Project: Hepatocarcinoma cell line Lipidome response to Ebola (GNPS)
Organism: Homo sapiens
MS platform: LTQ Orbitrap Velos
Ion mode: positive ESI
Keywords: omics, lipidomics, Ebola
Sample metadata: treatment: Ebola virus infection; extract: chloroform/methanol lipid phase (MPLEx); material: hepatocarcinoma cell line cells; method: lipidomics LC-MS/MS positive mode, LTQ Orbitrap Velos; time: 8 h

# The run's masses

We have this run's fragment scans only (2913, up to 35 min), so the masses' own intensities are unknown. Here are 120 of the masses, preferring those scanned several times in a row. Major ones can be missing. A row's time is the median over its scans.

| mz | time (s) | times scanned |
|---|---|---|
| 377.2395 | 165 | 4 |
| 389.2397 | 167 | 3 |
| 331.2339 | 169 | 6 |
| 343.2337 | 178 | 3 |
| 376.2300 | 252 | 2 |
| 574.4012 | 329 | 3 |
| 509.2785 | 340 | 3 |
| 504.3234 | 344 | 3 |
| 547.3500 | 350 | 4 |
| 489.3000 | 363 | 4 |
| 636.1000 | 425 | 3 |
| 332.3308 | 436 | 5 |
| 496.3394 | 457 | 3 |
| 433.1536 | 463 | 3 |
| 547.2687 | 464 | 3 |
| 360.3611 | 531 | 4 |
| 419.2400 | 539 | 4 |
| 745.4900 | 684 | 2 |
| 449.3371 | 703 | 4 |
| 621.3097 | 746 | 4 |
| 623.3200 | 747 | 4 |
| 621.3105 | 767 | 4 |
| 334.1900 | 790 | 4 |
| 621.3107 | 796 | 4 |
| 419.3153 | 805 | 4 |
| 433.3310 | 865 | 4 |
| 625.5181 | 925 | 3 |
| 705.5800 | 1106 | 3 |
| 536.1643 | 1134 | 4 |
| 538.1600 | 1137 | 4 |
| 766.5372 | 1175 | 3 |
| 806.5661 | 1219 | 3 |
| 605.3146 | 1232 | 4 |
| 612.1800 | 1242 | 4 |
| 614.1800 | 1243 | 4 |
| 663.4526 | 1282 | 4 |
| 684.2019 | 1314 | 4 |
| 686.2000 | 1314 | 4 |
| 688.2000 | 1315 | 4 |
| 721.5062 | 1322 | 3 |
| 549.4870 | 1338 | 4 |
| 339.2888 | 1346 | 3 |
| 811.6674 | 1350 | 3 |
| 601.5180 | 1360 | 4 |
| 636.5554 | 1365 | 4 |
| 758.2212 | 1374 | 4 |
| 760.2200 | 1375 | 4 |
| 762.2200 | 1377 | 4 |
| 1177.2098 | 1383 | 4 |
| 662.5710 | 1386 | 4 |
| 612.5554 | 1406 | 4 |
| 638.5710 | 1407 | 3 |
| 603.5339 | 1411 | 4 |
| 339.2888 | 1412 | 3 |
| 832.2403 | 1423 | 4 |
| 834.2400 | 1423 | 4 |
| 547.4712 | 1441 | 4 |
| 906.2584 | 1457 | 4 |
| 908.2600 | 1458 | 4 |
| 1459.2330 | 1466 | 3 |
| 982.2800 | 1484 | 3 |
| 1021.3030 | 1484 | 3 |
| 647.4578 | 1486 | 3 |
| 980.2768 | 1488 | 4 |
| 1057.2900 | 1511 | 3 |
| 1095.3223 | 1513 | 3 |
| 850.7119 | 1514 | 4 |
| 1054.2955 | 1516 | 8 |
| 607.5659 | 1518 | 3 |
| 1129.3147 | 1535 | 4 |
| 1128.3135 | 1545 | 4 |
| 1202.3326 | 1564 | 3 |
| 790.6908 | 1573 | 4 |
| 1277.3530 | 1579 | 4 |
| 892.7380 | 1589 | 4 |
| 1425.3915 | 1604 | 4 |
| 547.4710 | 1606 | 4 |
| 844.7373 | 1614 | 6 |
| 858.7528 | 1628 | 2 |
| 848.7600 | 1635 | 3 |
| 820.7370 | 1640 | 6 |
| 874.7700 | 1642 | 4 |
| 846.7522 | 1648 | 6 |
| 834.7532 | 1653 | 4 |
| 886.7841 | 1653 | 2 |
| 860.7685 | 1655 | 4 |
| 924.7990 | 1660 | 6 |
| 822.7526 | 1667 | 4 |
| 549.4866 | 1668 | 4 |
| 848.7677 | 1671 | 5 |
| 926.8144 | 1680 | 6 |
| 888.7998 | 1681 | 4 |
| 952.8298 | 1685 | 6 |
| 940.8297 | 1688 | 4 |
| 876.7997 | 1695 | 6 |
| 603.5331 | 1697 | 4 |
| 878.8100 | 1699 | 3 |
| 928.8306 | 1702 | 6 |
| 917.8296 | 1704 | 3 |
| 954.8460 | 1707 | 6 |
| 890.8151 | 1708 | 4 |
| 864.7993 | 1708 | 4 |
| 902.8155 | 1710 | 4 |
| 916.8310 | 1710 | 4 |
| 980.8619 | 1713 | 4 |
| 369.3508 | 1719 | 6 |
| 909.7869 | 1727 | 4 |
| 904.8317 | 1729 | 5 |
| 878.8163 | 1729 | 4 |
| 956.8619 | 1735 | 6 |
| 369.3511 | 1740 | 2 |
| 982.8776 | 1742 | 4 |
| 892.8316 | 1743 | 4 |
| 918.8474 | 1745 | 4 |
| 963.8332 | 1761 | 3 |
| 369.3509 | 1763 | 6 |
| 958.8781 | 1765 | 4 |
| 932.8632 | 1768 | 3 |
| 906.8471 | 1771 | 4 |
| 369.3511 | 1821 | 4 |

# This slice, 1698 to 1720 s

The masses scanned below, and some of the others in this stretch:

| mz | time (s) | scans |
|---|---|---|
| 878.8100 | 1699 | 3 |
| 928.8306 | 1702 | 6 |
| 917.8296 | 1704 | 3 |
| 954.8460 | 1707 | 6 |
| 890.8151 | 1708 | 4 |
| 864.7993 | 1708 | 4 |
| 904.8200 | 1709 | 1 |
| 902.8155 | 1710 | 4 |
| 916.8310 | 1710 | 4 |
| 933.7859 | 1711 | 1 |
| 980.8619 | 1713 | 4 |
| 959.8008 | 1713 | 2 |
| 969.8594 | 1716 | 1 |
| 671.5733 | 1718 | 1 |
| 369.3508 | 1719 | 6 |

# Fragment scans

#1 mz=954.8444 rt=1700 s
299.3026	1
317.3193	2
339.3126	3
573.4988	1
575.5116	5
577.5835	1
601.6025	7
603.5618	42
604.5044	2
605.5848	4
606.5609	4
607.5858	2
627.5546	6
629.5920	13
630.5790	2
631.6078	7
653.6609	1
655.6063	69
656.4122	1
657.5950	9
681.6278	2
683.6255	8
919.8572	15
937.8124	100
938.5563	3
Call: Tentative composition C61H112NO6+.

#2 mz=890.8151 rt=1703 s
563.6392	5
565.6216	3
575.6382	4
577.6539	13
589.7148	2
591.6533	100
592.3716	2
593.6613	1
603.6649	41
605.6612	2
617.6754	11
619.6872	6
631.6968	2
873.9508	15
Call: Ion formula C56H108NO6+; adduct and structure open. This scan alone may not settle the call.

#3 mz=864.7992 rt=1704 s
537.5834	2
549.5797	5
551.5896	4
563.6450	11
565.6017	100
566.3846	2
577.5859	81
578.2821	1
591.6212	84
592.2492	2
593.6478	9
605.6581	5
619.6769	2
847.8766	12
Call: Tentative composition C54H106NO6+. This scan alone may not settle the call.

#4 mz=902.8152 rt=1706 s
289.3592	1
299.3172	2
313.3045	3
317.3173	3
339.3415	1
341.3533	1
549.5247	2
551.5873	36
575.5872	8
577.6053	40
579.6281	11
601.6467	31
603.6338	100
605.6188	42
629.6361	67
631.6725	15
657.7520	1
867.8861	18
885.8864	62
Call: Tentative composition C57H108NO6+.

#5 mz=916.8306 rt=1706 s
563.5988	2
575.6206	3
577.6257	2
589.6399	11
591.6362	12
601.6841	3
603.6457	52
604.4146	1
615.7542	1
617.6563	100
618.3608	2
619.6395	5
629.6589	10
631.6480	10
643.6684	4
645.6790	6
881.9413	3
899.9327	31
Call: Tentative composition C58H110NO6+. This scan alone may not settle the call.

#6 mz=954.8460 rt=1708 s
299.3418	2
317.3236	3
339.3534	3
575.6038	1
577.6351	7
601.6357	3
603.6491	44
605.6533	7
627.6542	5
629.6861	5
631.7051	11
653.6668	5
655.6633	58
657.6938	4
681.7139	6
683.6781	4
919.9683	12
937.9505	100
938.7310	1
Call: Ion formula C61H112NO6+; adduct and structure open. This scan alone may not settle the call.

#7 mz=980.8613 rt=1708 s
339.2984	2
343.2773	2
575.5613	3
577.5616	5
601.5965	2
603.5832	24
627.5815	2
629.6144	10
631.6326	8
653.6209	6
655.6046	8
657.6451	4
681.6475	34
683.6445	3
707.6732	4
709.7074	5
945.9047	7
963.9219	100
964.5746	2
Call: Tentative composition C63H114NO6+. Some main peaks are unassigned, so the spectrum may be mixed.

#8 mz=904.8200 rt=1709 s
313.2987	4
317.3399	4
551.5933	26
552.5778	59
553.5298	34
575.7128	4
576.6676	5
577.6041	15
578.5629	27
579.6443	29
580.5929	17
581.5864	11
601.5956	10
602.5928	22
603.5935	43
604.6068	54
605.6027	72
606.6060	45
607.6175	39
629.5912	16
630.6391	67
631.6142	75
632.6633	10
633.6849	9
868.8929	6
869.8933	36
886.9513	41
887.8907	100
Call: Tentative composition C57H108NO6+. What was isolated is the M+2 isotope of that ion.

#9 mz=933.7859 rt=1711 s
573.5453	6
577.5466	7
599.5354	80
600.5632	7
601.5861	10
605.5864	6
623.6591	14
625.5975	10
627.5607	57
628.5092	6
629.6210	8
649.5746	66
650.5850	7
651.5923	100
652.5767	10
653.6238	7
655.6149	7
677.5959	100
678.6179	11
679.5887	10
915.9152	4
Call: Tentative composition C59H106NaO6+. This scan alone may not settle the call.
Assigned peaks: m/z 573.5453 C35H73O5+; m/z 599.5354 C38H72NaO3+; m/z 679.5887 C42H79O6+

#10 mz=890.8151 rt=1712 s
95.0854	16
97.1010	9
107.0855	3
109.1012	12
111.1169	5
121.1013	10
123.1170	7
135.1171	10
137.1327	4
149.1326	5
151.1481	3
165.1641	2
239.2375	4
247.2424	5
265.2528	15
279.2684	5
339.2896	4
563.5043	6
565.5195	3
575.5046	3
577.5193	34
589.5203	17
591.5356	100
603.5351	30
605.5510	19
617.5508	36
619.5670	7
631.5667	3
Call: [M+NH4]+ of TG 53:2, C56H104O6 (rule-based lipid annotation). Only the total of carbons and double bonds is known.
Assigned peaks: m/z 95.0854 C7H11+; m/z 97.1010 C7H13+; m/z 109.1012 C8H13+; m/z 111.1169 C8H15+; m/z 121.1013 C9H13+; m/z 123.1170 C9H15+; m/z 135.1171 C10H15+; m/z 149.1326 C11H17+; m/z 247.2424 C18H31+; m/z 265.2528 C18H33O+; m/z 279.2684 C19H35O+; m/z 339.2896 C21H39O3+; m/z 563.5043 C36H67O4+; m/z 577.5193 C37H69O4+; m/z 589.5203 C38H69O4+; m/z 591.5356 C38H71O4+; m/z 603.5351 C39H71O4+; m/z 605.5510 C39H73O4+; m/z 617.5508 C40H73O4+; m/z 619.5670 C40H75O4+

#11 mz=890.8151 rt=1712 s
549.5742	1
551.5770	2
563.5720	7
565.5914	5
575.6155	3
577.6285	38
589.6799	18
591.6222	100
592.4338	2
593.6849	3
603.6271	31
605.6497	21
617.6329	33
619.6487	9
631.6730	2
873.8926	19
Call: Ion formula C56H108NO6+; adduct and structure open. This scan alone may not settle the call.

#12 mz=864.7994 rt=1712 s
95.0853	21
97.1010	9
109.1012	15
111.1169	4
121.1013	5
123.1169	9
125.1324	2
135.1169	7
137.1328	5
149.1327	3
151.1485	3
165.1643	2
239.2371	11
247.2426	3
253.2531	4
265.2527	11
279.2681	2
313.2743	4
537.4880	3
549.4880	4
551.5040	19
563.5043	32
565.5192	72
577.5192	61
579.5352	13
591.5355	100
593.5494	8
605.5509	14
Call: Lipid: TG 51:1 (C54H102O6, [M+NH4]+).
Assigned peaks: m/z 95.0853 C7H11+; m/z 97.1010 C7H13+; m/z 109.1012 C8H13+; m/z 111.1169 C8H15+; m/z 121.1013 C9H13+; m/z 123.1169 C9H15+; m/z 135.1169 C10H15+; m/z 137.1328 C10H17+; m/z 239.2371 C16H31O+; m/z 253.2531 C17H33O+; m/z 265.2527 C18H33O+; m/z 313.2743 C19H37O3+; m/z 549.4880 C35H65O4+; m/z 551.5040 C35H67O4+; m/z 563.5043 C36H67O4+; m/z 565.5192 C36H69O4+; m/z 577.5192 C37H69O4+; m/z 579.5352 C37H71O4+; m/z 591.5355 C38H71O4+; m/z 593.5494 C38H73O4+; m/z 605.5509 C39H73O4+

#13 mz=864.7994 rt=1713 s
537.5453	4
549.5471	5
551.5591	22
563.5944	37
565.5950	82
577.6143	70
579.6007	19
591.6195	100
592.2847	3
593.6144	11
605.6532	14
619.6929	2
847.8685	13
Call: Tentative composition C54H106NO6+. This scan alone may not settle the call.

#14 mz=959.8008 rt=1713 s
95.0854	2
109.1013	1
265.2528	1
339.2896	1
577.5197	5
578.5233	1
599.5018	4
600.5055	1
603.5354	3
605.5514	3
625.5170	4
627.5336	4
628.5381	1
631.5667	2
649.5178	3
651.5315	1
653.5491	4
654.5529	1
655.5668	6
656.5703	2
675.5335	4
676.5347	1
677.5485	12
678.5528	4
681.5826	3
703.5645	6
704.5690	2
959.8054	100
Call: Tentative composition C61H108NaO6+.
Assigned peaks: m/z 95.0854 C7H11+; m/z 109.1013 C8H13+; m/z 265.2528 C18H33O+; m/z 339.2896 C21H39O3+; m/z 577.5197 C37H69O4+; m/z 603.5354 C39H71O4+; m/z 605.5514 C39H73O4+; m/z 631.5667 C41H75O4+; m/z 651.5315 C41H72NaO4+; m/z 675.5335 C43H72NaO4+; m/z 703.5645 C45H76NaO4+; m/z 959.8054 C61H108NaO6+ precursor

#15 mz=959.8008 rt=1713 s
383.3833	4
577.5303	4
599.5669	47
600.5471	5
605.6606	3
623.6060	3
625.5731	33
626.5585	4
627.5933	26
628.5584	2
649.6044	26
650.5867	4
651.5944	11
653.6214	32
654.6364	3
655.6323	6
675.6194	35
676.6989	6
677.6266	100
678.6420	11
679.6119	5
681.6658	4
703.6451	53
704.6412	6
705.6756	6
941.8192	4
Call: Tentative composition C61H108NaO6+. Another ion of the same compound would help confirm this.

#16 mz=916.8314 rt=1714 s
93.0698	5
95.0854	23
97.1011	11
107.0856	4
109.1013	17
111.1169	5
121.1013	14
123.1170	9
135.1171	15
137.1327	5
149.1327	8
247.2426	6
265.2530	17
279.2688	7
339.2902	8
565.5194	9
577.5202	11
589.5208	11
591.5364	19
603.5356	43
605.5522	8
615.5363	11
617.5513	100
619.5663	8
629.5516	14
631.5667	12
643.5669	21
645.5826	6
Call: triacylglycerol; TG 55:3; C58H106O6; [M+NH4]+. Only the total of carbons and double bonds is known.
Assigned peaks: m/z 93.0698 C7H9+; m/z 95.0854 C7H11+; m/z 97.1011 C7H13+; m/z 107.0856 C8H11+; m/z 109.1013 C8H13+; m/z 111.1169 C8H15+; m/z 121.1013 C9H13+; m/z 123.1170 C9H15+; m/z 135.1171 C10H15+; m/z 137.1327 C10H17+; m/z 149.1327 C11H17+; m/z 247.2426 C18H31+; m/z 265.2530 C18H33O+; m/z 279.2688 C19H35O+; m/z 339.2902 C21H39O3+; m/z 565.5194 C36H69O4+; m/z 577.5202 C37H69O4+; m/z 589.5208 C38H69O4+; m/z 591.5364 C38H71O4+; m/z 603.5356 C39H71O4+; m/z 605.5522 C39H73O4+; m/z 615.5363 C40H71O4+; m/z 617.5513 C40H73O4+; m/z 619.5663 C40H75O4+; m/z 629.5516 C41H73O4+; m/z 631.5667 C41H75O4+; m/z 643.5669 C42H75O4+; m/z 645.5826 C42H77O4+

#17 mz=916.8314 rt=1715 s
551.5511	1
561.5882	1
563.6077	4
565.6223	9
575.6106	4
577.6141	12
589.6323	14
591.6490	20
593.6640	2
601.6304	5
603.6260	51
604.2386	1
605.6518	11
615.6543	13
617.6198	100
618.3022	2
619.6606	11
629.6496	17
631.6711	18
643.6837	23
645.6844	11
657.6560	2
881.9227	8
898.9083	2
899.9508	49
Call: Tentative composition C58H110NO6+.

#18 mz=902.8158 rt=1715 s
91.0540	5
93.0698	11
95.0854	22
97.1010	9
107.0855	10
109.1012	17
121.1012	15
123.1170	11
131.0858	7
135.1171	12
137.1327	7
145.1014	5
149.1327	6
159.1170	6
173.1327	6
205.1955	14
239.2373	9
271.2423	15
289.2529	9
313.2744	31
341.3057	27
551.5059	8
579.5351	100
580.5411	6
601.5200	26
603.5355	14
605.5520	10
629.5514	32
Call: [M+NH4]+ of TG 54:3, C57H104O6 (rule-based lipid annotation). Only the total of carbons and double bonds is known.
Assigned peaks: m/z 91.0540 C7H7+; m/z 93.0698 C7H9+; m/z 95.0854 C7H11+; m/z 97.1010 C7H13+; m/z 107.0855 C8H11+; m/z 109.1012 C8H13+; m/z 121.1012 C9H13+; m/z 123.1170 C9H15+; m/z 131.0858 C10H11+; m/z 135.1171 C10H15+; m/z 137.1327 C10H17+; m/z 145.1014 C11H13+; m/z 149.1327 C11H17+; m/z 159.1170 C12H15+; m/z 173.1327 C13H17+; m/z 205.1955 C15H25+; m/z 239.2373 C16H31O+; m/z 271.2423 C20H31+; m/z 289.2529 C20H33O+; m/z 313.2744 C19H37O3+; m/z 341.3057 C21H41O3+; m/z 551.5059 C35H67O4+; m/z 579.5351 C37H71O4+; m/z 601.5200 C39H69O4+; m/z 603.5355 C39H71O4+; m/z 605.5520 C39H73O4+; m/z 629.5514 C41H73O4+

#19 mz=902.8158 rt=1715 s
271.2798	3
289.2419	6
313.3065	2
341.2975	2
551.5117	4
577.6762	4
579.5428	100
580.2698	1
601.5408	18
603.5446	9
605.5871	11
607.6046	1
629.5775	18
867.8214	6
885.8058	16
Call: C57H108NO6+; most likely C57H104O6 as [M+NH4]+. No structure assigned.

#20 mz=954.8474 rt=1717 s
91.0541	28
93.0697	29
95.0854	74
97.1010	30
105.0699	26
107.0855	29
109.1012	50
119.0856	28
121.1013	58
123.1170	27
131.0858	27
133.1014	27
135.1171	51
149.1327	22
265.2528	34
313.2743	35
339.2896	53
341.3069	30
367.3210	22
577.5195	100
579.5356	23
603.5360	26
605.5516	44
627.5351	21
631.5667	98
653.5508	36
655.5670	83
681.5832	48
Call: Ion formula C61H112NO6+; adduct and structure open.
Assigned peaks: m/z 91.0541 C7H7+; m/z 93.0697 C7H9+; m/z 95.0854 C7H11+; m/z 97.1010 C7H13+; m/z 105.0699 C8H9+; m/z 107.0855 C8H11+; m/z 109.1012 C8H13+; m/z 119.0856 C9H11+; m/z 121.1013 C9H13+; m/z 123.1170 C9H15+; m/z 131.0858 C10H11+; m/z 133.1014 C10H13+; m/z 135.1171 C10H15+; m/z 149.1327 C11H17+; m/z 265.2528 C18H33O+; m/z 313.2743 C19H37O3+; m/z 339.2896 C21H39O3+; m/z 341.3069 C24H39N+•; m/z 367.3210 C23H43O3+; m/z 577.5195 C37H69O4+; m/z 579.5356 C37H71O4+; m/z 603.5360 C39H71O4+; m/z 605.5516 C39H73O4+; m/z 627.5351 C41H71O4+; m/z 631.5667 C41H75O4+; m/z 653.5508 C43H73O4+; m/z 655.5670 C43H75O4+; m/z 681.5832 C45H77O4+

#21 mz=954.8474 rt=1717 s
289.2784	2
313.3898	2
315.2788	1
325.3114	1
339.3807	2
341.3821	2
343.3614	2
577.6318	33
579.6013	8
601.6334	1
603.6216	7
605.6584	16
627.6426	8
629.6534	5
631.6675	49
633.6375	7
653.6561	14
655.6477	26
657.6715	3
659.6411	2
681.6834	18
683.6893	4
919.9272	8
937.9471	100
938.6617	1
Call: Tentative composition C61H112NO6+. This scan alone may not settle the call.

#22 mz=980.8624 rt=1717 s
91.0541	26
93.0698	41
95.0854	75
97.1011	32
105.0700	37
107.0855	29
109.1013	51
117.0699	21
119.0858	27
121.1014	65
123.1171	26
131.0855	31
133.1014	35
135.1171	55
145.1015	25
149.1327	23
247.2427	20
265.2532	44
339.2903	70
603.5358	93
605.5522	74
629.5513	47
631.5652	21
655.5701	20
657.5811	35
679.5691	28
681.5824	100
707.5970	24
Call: [M+NH4]+ of TG 60:6, C63H110O6 (rule-based lipid annotation).
Assigned peaks: m/z 91.0541 C7H7+; m/z 93.0698 C7H9+; m/z 95.0854 C7H11+; m/z 97.1011 C7H13+; m/z 105.0700 C8H9+; m/z 107.0855 C8H11+; m/z 109.1013 C8H13+; m/z 117.0699 C9H9+; m/z 119.0858 C9H11+; m/z 121.1014 C9H13+; m/z 123.1171 C9H15+; m/z 131.0855 C10H11+; m/z 133.1014 C10H13+; m/z 135.1171 C10H15+; m/z 145.1015 C11H13+; m/z 149.1327 C11H17+; m/z 247.2427 C18H31+; m/z 265.2532 C18H33O+; m/z 339.2903 C21H39O3+; m/z 603.5358 C39H71O4+; m/z 605.5522 C39H73O4+; m/z 629.5513 C41H73O4+; m/z 631.5652 C41H75O4+; m/z 657.5811 C43H77O4+; m/z 679.5691 C45H75O4+; m/z 681.5824 C45H77O4+; m/z 707.5970 C47H79O4+

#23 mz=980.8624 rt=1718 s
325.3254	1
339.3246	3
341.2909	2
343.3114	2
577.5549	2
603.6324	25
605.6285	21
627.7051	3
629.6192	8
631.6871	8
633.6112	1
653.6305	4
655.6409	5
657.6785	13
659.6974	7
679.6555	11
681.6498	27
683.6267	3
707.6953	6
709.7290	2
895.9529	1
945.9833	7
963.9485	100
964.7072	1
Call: Tentative composition C63H114NO6+. Some main peaks are unassigned, so the spectrum may be mixed.

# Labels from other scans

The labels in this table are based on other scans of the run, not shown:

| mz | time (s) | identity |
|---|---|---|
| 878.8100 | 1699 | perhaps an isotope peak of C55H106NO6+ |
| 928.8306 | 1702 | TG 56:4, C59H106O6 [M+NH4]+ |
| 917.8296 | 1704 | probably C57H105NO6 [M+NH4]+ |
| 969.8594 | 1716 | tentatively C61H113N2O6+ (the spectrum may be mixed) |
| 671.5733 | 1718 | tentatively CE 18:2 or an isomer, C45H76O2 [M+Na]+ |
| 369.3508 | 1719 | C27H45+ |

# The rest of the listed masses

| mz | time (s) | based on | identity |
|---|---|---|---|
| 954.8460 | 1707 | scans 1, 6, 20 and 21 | tentatively C61H112NO6+ |
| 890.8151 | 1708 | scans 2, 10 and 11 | TG 53:2, C56H104O6 [M+NH4]+ |
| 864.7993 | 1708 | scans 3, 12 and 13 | TG 51:1, C54H102O6 [M+NH4]+ |
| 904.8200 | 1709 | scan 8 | perhaps an isotope peak of C57H108NO6+ |
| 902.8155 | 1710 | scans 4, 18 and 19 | TG 54:3, C57H104O6 [M+NH4]+ |
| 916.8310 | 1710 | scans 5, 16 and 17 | TG 55:3, C58H106O6 [M+NH4]+ |
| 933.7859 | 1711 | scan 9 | tentatively C59H106NaO6+ |
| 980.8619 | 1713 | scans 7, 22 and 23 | TG 60:6, C63H110O6 [M+NH4]+ |
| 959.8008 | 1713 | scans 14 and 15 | tentatively C61H108NaO6+ |